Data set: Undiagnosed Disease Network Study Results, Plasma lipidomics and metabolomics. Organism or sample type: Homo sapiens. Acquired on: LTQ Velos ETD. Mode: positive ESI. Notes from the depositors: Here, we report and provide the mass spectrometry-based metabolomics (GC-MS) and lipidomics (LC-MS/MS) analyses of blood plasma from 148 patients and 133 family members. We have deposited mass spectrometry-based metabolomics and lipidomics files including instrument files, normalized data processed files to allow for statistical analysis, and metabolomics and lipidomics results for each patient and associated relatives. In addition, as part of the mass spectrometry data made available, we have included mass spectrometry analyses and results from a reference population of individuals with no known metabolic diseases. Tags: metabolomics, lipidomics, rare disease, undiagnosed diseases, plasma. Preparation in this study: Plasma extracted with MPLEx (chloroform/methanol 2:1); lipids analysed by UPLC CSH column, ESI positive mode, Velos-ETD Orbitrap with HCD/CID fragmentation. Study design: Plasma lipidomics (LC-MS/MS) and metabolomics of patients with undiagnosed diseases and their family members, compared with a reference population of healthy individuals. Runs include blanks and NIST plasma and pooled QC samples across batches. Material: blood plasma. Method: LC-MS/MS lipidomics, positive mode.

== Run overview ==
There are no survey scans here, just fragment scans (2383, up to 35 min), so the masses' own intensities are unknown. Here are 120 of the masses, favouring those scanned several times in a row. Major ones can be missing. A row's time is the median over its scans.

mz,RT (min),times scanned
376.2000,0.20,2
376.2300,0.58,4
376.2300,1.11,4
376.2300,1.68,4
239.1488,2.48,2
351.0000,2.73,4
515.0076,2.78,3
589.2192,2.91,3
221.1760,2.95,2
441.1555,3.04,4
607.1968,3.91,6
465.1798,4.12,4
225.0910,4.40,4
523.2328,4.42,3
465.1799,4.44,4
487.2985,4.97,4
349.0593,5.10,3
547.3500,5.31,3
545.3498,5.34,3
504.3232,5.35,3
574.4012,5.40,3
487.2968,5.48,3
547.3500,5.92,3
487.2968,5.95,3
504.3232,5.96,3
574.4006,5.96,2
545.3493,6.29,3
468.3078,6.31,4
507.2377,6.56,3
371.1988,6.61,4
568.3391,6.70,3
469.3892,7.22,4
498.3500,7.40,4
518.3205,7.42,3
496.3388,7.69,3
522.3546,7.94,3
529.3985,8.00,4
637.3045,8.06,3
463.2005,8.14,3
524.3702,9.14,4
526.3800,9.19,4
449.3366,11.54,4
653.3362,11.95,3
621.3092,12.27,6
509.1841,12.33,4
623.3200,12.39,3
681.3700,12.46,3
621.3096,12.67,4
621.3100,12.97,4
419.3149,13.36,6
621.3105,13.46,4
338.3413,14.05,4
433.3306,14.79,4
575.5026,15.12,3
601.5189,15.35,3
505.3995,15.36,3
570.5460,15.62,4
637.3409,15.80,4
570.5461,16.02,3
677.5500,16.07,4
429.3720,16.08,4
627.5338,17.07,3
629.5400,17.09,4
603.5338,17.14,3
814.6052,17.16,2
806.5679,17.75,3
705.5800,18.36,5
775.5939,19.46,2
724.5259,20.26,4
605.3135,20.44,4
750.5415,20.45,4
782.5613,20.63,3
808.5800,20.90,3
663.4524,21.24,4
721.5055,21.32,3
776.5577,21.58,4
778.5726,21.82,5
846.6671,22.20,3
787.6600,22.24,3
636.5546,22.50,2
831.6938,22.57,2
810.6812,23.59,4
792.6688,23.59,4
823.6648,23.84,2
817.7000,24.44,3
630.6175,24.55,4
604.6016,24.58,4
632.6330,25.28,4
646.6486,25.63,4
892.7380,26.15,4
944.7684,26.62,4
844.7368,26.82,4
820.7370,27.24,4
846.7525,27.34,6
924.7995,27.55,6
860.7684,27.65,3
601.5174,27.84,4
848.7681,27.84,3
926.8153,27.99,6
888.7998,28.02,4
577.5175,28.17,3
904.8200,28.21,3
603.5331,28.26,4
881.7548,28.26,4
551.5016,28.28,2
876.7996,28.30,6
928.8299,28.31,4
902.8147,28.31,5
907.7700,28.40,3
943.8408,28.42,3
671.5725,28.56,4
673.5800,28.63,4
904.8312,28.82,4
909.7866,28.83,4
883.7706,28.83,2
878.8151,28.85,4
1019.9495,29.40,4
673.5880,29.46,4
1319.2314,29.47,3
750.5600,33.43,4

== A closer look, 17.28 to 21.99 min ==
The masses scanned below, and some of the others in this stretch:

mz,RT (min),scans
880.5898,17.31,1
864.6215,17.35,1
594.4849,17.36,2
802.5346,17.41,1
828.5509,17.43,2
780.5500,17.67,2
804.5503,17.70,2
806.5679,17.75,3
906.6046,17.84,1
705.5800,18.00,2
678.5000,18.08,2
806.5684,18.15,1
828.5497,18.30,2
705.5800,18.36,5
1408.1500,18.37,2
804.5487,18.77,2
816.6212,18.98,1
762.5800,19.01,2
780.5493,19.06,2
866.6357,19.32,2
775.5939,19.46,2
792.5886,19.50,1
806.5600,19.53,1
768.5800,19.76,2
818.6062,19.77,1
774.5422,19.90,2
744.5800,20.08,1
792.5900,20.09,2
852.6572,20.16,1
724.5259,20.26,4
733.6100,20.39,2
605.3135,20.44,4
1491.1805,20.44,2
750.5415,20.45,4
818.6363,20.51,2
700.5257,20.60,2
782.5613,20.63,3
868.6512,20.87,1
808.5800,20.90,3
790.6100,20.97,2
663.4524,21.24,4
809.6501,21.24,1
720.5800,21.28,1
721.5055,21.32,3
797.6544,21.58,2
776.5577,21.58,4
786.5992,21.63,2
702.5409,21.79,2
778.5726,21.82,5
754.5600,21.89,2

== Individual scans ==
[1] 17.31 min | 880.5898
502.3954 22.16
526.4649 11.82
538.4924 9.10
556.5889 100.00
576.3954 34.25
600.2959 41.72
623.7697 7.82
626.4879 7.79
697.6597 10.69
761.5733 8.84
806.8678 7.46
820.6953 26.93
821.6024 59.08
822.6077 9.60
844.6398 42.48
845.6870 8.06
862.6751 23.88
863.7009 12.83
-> Tentative composition C45H87NO13P+. This scan alone may not settle the call.

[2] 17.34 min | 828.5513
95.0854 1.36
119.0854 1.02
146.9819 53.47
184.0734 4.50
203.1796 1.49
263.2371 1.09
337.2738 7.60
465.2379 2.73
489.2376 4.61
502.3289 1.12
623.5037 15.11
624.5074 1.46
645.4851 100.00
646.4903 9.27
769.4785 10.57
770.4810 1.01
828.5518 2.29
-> Ion C46H80NNaO8P+, likely [M+Na]+ of C46H80NO8P; structure open. Confidence 0.99.
Fragment ions: m/z 146.9819 C2H5NaO4P+ | m/z 337.2738 C21H37O3+ | m/z 623.5037 C41H67O4+ | m/z 769.4785 C43H71NaO8P+ (C3H9N lost) | m/z 828.5518 precursor

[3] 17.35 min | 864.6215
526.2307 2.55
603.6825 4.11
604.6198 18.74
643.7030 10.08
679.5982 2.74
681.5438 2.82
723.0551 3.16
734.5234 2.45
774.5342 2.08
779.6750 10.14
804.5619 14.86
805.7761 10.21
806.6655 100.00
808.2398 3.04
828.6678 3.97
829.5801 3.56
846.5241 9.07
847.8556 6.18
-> Tentative composition C46H90NO11S+. This scan alone may not settle the call. Much of the strong signal is not assigned to this ion.

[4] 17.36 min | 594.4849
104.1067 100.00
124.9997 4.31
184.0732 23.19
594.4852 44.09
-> Composition C32H69NO6P+; not identified further. Confidence 1.00.
Fragment ions: m/z 104.1067 C5H14NO+ | m/z 124.9997 C2H6O4P+ | m/z 184.0732 C5H15NO4P+ | m/z 594.4852 precursor

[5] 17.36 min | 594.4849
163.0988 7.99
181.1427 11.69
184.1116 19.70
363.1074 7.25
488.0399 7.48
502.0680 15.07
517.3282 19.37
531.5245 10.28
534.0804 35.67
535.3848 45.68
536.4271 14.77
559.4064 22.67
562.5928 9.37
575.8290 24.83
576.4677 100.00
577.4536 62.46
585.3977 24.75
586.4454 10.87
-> Composition C32H69NO6P+; not identified further. This scan alone may not settle the call.

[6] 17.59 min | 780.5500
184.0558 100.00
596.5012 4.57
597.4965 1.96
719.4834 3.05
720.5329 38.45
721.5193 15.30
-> Tentative composition C44H79NO8P+. Much of the strong signal is not assigned to this ion.

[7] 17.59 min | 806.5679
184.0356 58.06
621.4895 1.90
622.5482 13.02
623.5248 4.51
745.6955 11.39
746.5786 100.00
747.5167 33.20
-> Tentative composition C46H81NO8P+.

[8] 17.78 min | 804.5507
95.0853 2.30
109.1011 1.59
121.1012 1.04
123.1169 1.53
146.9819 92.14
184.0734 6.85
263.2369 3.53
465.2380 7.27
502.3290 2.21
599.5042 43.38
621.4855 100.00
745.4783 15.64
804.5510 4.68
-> Ion C44H80NNaO8P+, likely [M+Na]+ of C44H80NO8P; structure open. Confidence 0.94.
Fragment ions: m/z 146.9819 C2H5NaO4P+ | m/z 599.5042 C39H67O4+ | m/z 745.4783 C41H71NaO8P+ (C3H9N lost) | m/z 804.5510 precursor

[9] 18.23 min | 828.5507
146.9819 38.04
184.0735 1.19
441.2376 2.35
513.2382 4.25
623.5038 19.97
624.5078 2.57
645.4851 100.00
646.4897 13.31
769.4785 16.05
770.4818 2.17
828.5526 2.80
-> Ion C46H80NNaO8P+, likely [M+Na]+ of C46H80NO8P; structure open. Confidence 0.97.
Fragment ions: m/z 146.9819 C2H5NaO4P+ | m/z 513.2382 C27H39NaO6P+ | m/z 623.5038 C41H67O4+ | m/z 769.4785 C43H71NaO8P+ (C3H9N lost) | m/z 828.5526 precursor

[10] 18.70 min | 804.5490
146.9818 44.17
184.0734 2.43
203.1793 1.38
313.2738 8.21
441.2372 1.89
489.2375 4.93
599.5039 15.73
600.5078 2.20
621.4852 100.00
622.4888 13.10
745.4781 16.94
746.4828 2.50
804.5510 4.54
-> Ion C44H80NNaO8P+, likely [M+Na]+ of C44H80NO8P; structure open. Confidence 0.95.
Fragment ions: m/z 146.9818 C2H5NaO4P+ | m/z 313.2738 C19H37O3+ | m/z 489.2375 C25H39NaO6P+ | m/z 599.5039 C39H67O4+ | m/z 745.4781 C41H71NaO8P+ (C3H9N lost) | m/z 804.5510 precursor

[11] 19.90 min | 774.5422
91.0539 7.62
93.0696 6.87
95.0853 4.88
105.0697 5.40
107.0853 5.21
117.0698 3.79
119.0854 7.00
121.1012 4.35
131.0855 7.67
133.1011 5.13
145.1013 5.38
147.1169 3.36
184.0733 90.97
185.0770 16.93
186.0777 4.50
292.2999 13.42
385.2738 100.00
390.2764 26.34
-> Composition C45H77NO7P+; not identified further. Confidence 0.99. Class: Glycerophospholipids.
Fragment ions: m/z 91.0539 C7H7+ | m/z 93.0696 C7H9+ | m/z 95.0853 C7H11+ | m/z 105.0697 C8H9+ | m/z 107.0853 C8H11+ | m/z 119.0854 C9H11+ | m/z 121.1012 C9H13+ | m/z 131.0855 C10H11+ | m/z 133.1011 C10H13+ | m/z 145.1013 C11H13+ | m/z 184.0733 C5H15NO4P+ | m/z 292.2999 C20H38N+ | m/z 385.2738 C25H37O3+ | m/z 390.2764 C20H41NO4P+

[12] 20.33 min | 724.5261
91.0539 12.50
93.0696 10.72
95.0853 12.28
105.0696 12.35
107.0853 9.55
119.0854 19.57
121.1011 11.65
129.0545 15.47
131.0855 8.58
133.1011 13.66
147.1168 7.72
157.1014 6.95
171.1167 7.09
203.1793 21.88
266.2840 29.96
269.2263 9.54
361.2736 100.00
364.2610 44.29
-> Composition C41H75NO7P+; not identified further. Confidence 1.00. Class: Glycerophospholipids.
Fragment ions: m/z 91.0539 C7H7+ | m/z 93.0696 C7H9+ | m/z 95.0853 C7H11+ | m/z 105.0696 C8H9+ | m/z 107.0853 C8H11+ | m/z 119.0854 C9H11+ | m/z 121.1011 C9H13+ | m/z 129.0545 C6H9O3+ | m/z 131.0855 C10H11+ | m/z 133.1011 C10H13+ | m/z 147.1168 C11H15+ | m/z 157.1014 C12H13+ | m/z 171.1167 C13H15+ | m/z 203.1793 C15H23+ | m/z 266.2840 C18H36N+ | m/z 269.2263 C20H29+ | m/z 361.2736 C23H37O3+ | m/z 364.2610 C18H39NO4P+

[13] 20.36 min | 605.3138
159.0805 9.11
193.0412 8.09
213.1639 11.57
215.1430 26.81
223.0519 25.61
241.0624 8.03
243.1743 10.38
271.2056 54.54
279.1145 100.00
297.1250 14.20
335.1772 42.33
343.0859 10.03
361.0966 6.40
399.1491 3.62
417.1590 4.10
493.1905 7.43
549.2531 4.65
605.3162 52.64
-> Bis (2,4-di-tert-butylphenyl) pentaerythritol diphosphite, C33H50O6P2, [M+H]+, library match (level 2). SMILES CC(C)(C)c1ccc(OP2OCC3(CO2)COP(Oc2ccc(C(C)(C)C)cc2C(C)(C)C)OC3)c(C(C)(C)C)c1.
Fragment ions: m/z 159.0805 C11H11O+ | m/z 213.1639 C16H21+ | m/z 215.1430 C15H19O+ | m/z 223.0519 C11H12O3P+ | m/z 243.1743 C17H23O+ | m/z 271.2056 C19H27O+ | m/z 279.1145 C15H20O3P+ | m/z 335.1772 C19H28O3P+ | m/z 605.3162 precursor

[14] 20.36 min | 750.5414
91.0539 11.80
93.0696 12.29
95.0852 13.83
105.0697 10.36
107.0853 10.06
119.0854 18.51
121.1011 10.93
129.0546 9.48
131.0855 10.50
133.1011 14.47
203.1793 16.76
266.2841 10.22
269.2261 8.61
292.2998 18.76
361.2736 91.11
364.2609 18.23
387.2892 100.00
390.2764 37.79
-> Composition C43H77NO7P+; not identified further. Confidence 1.00.
Fragment ions: m/z 91.0539 C7H7+ | m/z 93.0696 C7H9+ | m/z 95.0852 C7H11+ | m/z 105.0697 C8H9+ | m/z 107.0853 C8H11+ | m/z 119.0854 C9H11+ | m/z 121.1011 C9H13+ | m/z 129.0546 C6H9O3+ | m/z 131.0855 C10H11+ | m/z 133.1011 C10H13+ | m/z 203.1793 C15H23+ | m/z 266.2841 C18H36N+ | m/z 269.2261 C20H29+ | m/z 292.2998 C20H38N+ | m/z 361.2736 C23H37O3+ | m/z 364.2609 C18H39NO4P+ | m/z 387.2892 C25H39O3+ | m/z 390.2764 C20H41NO4P+

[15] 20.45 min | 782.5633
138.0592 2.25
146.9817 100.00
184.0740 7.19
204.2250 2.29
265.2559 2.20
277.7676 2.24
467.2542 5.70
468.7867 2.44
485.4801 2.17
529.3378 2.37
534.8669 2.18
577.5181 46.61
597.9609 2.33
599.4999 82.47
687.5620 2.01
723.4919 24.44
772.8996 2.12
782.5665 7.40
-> [M+Na]+ of PC 34:1, C42H82NO8P. Confidence 0.96.
Fragment ions: m/z 146.9817 C2H5NaO4P+ | m/z 467.2542 C23H41NaO6P+ | m/z 599.4999 C37H68NaO4+ | m/z 723.4919 C39H73NaO8P+ (C3H9N lost) | m/z 782.5665 precursor

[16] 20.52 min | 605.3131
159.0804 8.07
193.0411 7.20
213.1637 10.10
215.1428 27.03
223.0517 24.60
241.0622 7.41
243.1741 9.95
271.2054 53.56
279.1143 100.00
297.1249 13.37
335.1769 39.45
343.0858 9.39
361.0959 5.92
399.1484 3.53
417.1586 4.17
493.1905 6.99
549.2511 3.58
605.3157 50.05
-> [M+H]+, C33H50O6P2, CC(C)(C)c1ccc(OP2OCC3(CO2)COP(Oc2ccc(C(C)(C)C)cc2C(C)(C)C)OC3)c(C(C)(C)C)c1, Bis (2,4-di-tert-butylphenyl) pentaerythritol diphosphite [level 2].
Fragment ions: m/z 159.0804 C11H11O+ | m/z 213.1637 C16H21+ | m/z 215.1428 C15H19O+ | m/z 223.0517 C11H12O3P+ | m/z 243.1741 C17H23O+ | m/z 271.2054 C19H27O+ | m/z 279.1143 C15H20O3P+ | m/z 335.1769 C19H28O3P+ | m/z 605.3157 precursor

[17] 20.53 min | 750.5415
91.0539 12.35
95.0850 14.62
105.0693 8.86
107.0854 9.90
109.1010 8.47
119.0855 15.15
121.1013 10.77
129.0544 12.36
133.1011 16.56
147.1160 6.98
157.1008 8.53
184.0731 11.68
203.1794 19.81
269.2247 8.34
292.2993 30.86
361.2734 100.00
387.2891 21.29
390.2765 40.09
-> Composition C43H77NO7P+; not identified further. Confidence 1.00. Class: Glycerophospholipids.
Fragment ions: m/z 91.0539 C7H7+ | m/z 95.0850 C7H11+ | m/z 105.0693 C8H9+ | m/z 107.0854 C8H11+ | m/z 109.1010 C8H13+ | m/z 119.0855 C9H11+ | m/z 121.1013 C9H13+ | m/z 129.0544 C6H9O3+ | m/z 133.1011 C10H13+ | m/z 147.1160 C11H15+ | m/z 157.1008 C12H13+ | m/z 184.0731 C5H15NO4P+ | m/z 203.1794 C15H23+ | m/z 292.2993 C20H38N+ | m/z 361.2734 C23H37O3+ | m/z 387.2891 C25H39O3+ | m/z 390.2765 C20H41NO4P+

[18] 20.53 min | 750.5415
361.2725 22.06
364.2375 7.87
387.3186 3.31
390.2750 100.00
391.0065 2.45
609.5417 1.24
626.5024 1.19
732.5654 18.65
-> Ion C43H77NO7P+, likely [M+H]+ of C43H76NO7P; structure open. Confidence 0.96.
Fragment ions: m/z 361.2725 C23H37O3+ | m/z 390.2750 C20H41NO4P+

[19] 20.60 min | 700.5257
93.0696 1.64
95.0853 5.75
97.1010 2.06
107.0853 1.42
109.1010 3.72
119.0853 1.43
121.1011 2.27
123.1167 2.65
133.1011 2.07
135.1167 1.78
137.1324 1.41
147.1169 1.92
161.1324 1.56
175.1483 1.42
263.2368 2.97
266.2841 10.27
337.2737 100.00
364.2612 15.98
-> [M+H]+ of PE O-34:3, C39H74NO7P; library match, given at the level the spectrum supports.
Fragment ions: m/z 93.0696 C7H9+ | m/z 95.0853 C7H11+ | m/z 97.1010 C7H13+ | m/z 107.0853 C8H11+ | m/z 109.1010 C8H13+ | m/z 119.0853 C9H11+ | m/z 121.1011 C9H13+ | m/z 123.1167 C9H15+ | m/z 133.1011 C10H13+ | m/z 135.1167 C10H15+ | m/z 137.1324 C10H17+ | m/z 147.1169 C11H15+ | m/z 161.1324 C12H17+ | m/z 175.1483 C13H19+ | m/z 263.2368 C18H31O+ | m/z 266.2841 C18H36N+ | m/z 337.2737 C21H37O3+ | m/z 364.2612 C18H39NO4P+

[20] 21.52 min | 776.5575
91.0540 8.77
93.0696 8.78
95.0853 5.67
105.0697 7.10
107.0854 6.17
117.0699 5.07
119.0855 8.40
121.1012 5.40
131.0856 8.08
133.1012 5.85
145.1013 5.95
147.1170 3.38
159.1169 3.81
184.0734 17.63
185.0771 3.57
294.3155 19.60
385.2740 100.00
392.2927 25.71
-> Composition C45H79NO7P+; not identified further. Confidence 1.00.
Fragment ions: m/z 91.0540 C7H7+ | m/z 93.0696 C7H9+ | m/z 95.0853 C7H11+ | m/z 105.0697 C8H9+ | m/z 107.0854 C8H11+ | m/z 117.0699 C9H9+ | m/z 119.0855 C9H11+ | m/z 121.1012 C9H13+ | m/z 131.0856 C10H11+ | m/z 133.1012 C10H13+ | m/z 145.1013 C11H13+ | m/z 184.0734 C5H15NO4P+ | m/z 294.3155 C20H40N+ | m/z 385.2740 C25H37O3+

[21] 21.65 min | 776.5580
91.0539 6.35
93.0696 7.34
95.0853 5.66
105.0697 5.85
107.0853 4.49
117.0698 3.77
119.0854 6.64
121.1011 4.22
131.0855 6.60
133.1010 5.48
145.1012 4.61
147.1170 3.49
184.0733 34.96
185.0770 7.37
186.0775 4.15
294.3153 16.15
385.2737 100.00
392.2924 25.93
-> Composition C45H79NO7P+; not identified further. Confidence 1.00. Class: Glycerophospholipids.
Fragment ions: m/z 91.0539 C7H7+ | m/z 93.0696 C7H9+ | m/z 95.0853 C7H11+ | m/z 105.0697 C8H9+ | m/z 107.0853 C8H11+ | m/z 119.0854 C9H11+ | m/z 121.1011 C9H13+ | m/z 131.0855 C10H11+ | m/z 133.1010 C10H13+ | m/z 145.1012 C11H13+ | m/z 184.0733 C5H15NO4P+ | m/z 294.3153 C20H40N+ | m/z 385.2737 C25H37O3+ | m/z 392.2924 C20H43NO4P+

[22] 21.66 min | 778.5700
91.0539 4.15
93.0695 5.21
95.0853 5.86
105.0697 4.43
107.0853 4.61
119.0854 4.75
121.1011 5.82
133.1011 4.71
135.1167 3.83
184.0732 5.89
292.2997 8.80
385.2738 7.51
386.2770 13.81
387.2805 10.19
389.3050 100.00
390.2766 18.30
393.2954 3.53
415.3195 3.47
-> Composition C45H81NO7P+; not identified further. Confidence 0.96.
Fragment ions: m/z 91.0539 C7H7+ | m/z 93.0695 C7H9+ | m/z 95.0853 C7H11+ | m/z 105.0697 C8H9+ | m/z 107.0853 C8H11+ | m/z 119.0854 C9H11+ | m/z 121.1011 C9H13+ | m/z 133.1011 C10H13+ | m/z 184.0732 C5H15NO4P+ | m/z 292.2997 C20H38N+ | m/z 385.2738 C25H37O3+ | m/z 389.3050 C25H41O3+ | m/z 390.2766 C20H41NO4P+

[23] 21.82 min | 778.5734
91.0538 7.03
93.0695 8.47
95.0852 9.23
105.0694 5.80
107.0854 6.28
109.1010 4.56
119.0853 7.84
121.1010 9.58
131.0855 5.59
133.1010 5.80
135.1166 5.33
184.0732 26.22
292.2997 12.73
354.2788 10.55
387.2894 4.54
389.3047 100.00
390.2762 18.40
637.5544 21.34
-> Composition C45H81NO7P+; not identified further. Confidence 1.00.
Fragment ions: m/z 91.0538 C7H7+ | m/z 93.0695 C7H9+ | m/z 95.0852 C7H11+ | m/z 105.0694 C8H9+ | m/z 107.0854 C8H11+ | m/z 109.1010 C8H13+ | m/z 119.0853 C9H11+ | m/z 121.1010 C9H13+ | m/z 131.0855 C10H11+ | m/z 133.1010 C10H13+ | m/z 135.1166 C10H15+ | m/z 184.0732 C5H15NO4P+ | m/z 292.2997 C20H38N+ | m/z 354.2788 C24H36NO+ | m/z 387.2894 C25H39O3+ | m/z 389.3047 C25H41O3+ | m/z 390.2762 C20H41NO4P+ | m/z 637.5544 C43H73O3+

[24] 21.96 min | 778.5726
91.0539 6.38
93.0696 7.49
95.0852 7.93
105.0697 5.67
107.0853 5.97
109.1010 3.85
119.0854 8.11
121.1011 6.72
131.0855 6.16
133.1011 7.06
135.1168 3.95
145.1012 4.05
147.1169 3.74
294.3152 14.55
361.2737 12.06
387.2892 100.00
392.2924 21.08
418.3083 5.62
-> Composition C45H81NO7P+; not identified further. Confidence 1.00.
Fragment ions: m/z 91.0539 C7H7+ | m/z 93.0696 C7H9+ | m/z 95.0852 C7H11+ | m/z 105.0697 C8H9+ | m/z 107.0853 C8H11+ | m/z 119.0854 C9H11+ | m/z 121.1011 C9H13+ | m/z 131.0855 C10H11+ | m/z 133.1011 C10H13+ | m/z 145.1012 C11H13+ | m/z 294.3152 C20H40N+ | m/z 361.2737 C23H37O3+ | m/z 387.2892 C25H39O3+ | m/z 392.2924 C20H43NO4P+

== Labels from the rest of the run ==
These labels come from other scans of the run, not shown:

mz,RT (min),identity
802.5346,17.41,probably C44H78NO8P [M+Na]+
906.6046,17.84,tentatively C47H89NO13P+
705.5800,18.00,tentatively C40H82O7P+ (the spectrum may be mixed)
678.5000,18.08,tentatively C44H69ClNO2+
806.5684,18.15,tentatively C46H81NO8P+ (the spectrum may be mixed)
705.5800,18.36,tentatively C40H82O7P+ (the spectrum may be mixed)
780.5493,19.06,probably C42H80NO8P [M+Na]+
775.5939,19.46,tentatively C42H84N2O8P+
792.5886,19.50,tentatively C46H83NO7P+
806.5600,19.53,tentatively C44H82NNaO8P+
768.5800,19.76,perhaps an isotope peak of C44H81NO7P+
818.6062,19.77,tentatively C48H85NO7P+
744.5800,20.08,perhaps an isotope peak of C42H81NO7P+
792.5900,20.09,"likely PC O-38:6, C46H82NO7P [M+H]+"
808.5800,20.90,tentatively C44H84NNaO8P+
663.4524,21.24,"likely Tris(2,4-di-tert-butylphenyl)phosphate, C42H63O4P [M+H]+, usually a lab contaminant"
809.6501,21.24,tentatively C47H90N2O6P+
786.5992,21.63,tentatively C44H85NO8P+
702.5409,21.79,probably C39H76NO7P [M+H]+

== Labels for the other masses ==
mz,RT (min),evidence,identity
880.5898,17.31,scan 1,tentatively C45H87NO13P+
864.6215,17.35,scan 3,tentatively C46H90NO11S+ (the spectrum may be mixed)
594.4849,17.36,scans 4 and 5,C32H69NO6P+
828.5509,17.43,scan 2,probably C46H80NO8P [M+Na]+
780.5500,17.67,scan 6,tentatively C44H79NO8P+ (the spectrum may be mixed)
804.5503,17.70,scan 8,probably C44H80NO8P [M+Na]+
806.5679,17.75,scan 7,tentatively C46H81NO8P+
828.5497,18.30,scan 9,probably C46H80NO8P [M+Na]+
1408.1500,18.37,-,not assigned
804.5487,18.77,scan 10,probably C44H80NO8P [M+Na]+
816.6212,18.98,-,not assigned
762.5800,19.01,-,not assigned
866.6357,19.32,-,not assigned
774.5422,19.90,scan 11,C45H77NO7P+
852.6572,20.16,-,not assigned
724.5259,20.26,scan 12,C41H75NO7P+
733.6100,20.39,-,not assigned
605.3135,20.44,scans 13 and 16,"putatively Bis (2,4-di-tert-butylphenyl) pentaerythritol diphosphite, C33H50O6P2 [M+H]+, usually a lab contaminant"
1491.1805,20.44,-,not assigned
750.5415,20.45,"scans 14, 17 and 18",probably C43H76NO7P [M+H]+
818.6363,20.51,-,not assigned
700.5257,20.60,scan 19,"putatively PE O-34:3, C39H74NO7P [M+H]+"
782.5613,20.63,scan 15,"PC 34:1, C42H82NO8P [M+Na]+"
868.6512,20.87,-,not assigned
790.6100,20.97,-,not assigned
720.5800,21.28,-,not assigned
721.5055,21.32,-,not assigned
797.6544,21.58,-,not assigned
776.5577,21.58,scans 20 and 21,C45H79NO7P+
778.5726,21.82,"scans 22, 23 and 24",C45H81NO7P+
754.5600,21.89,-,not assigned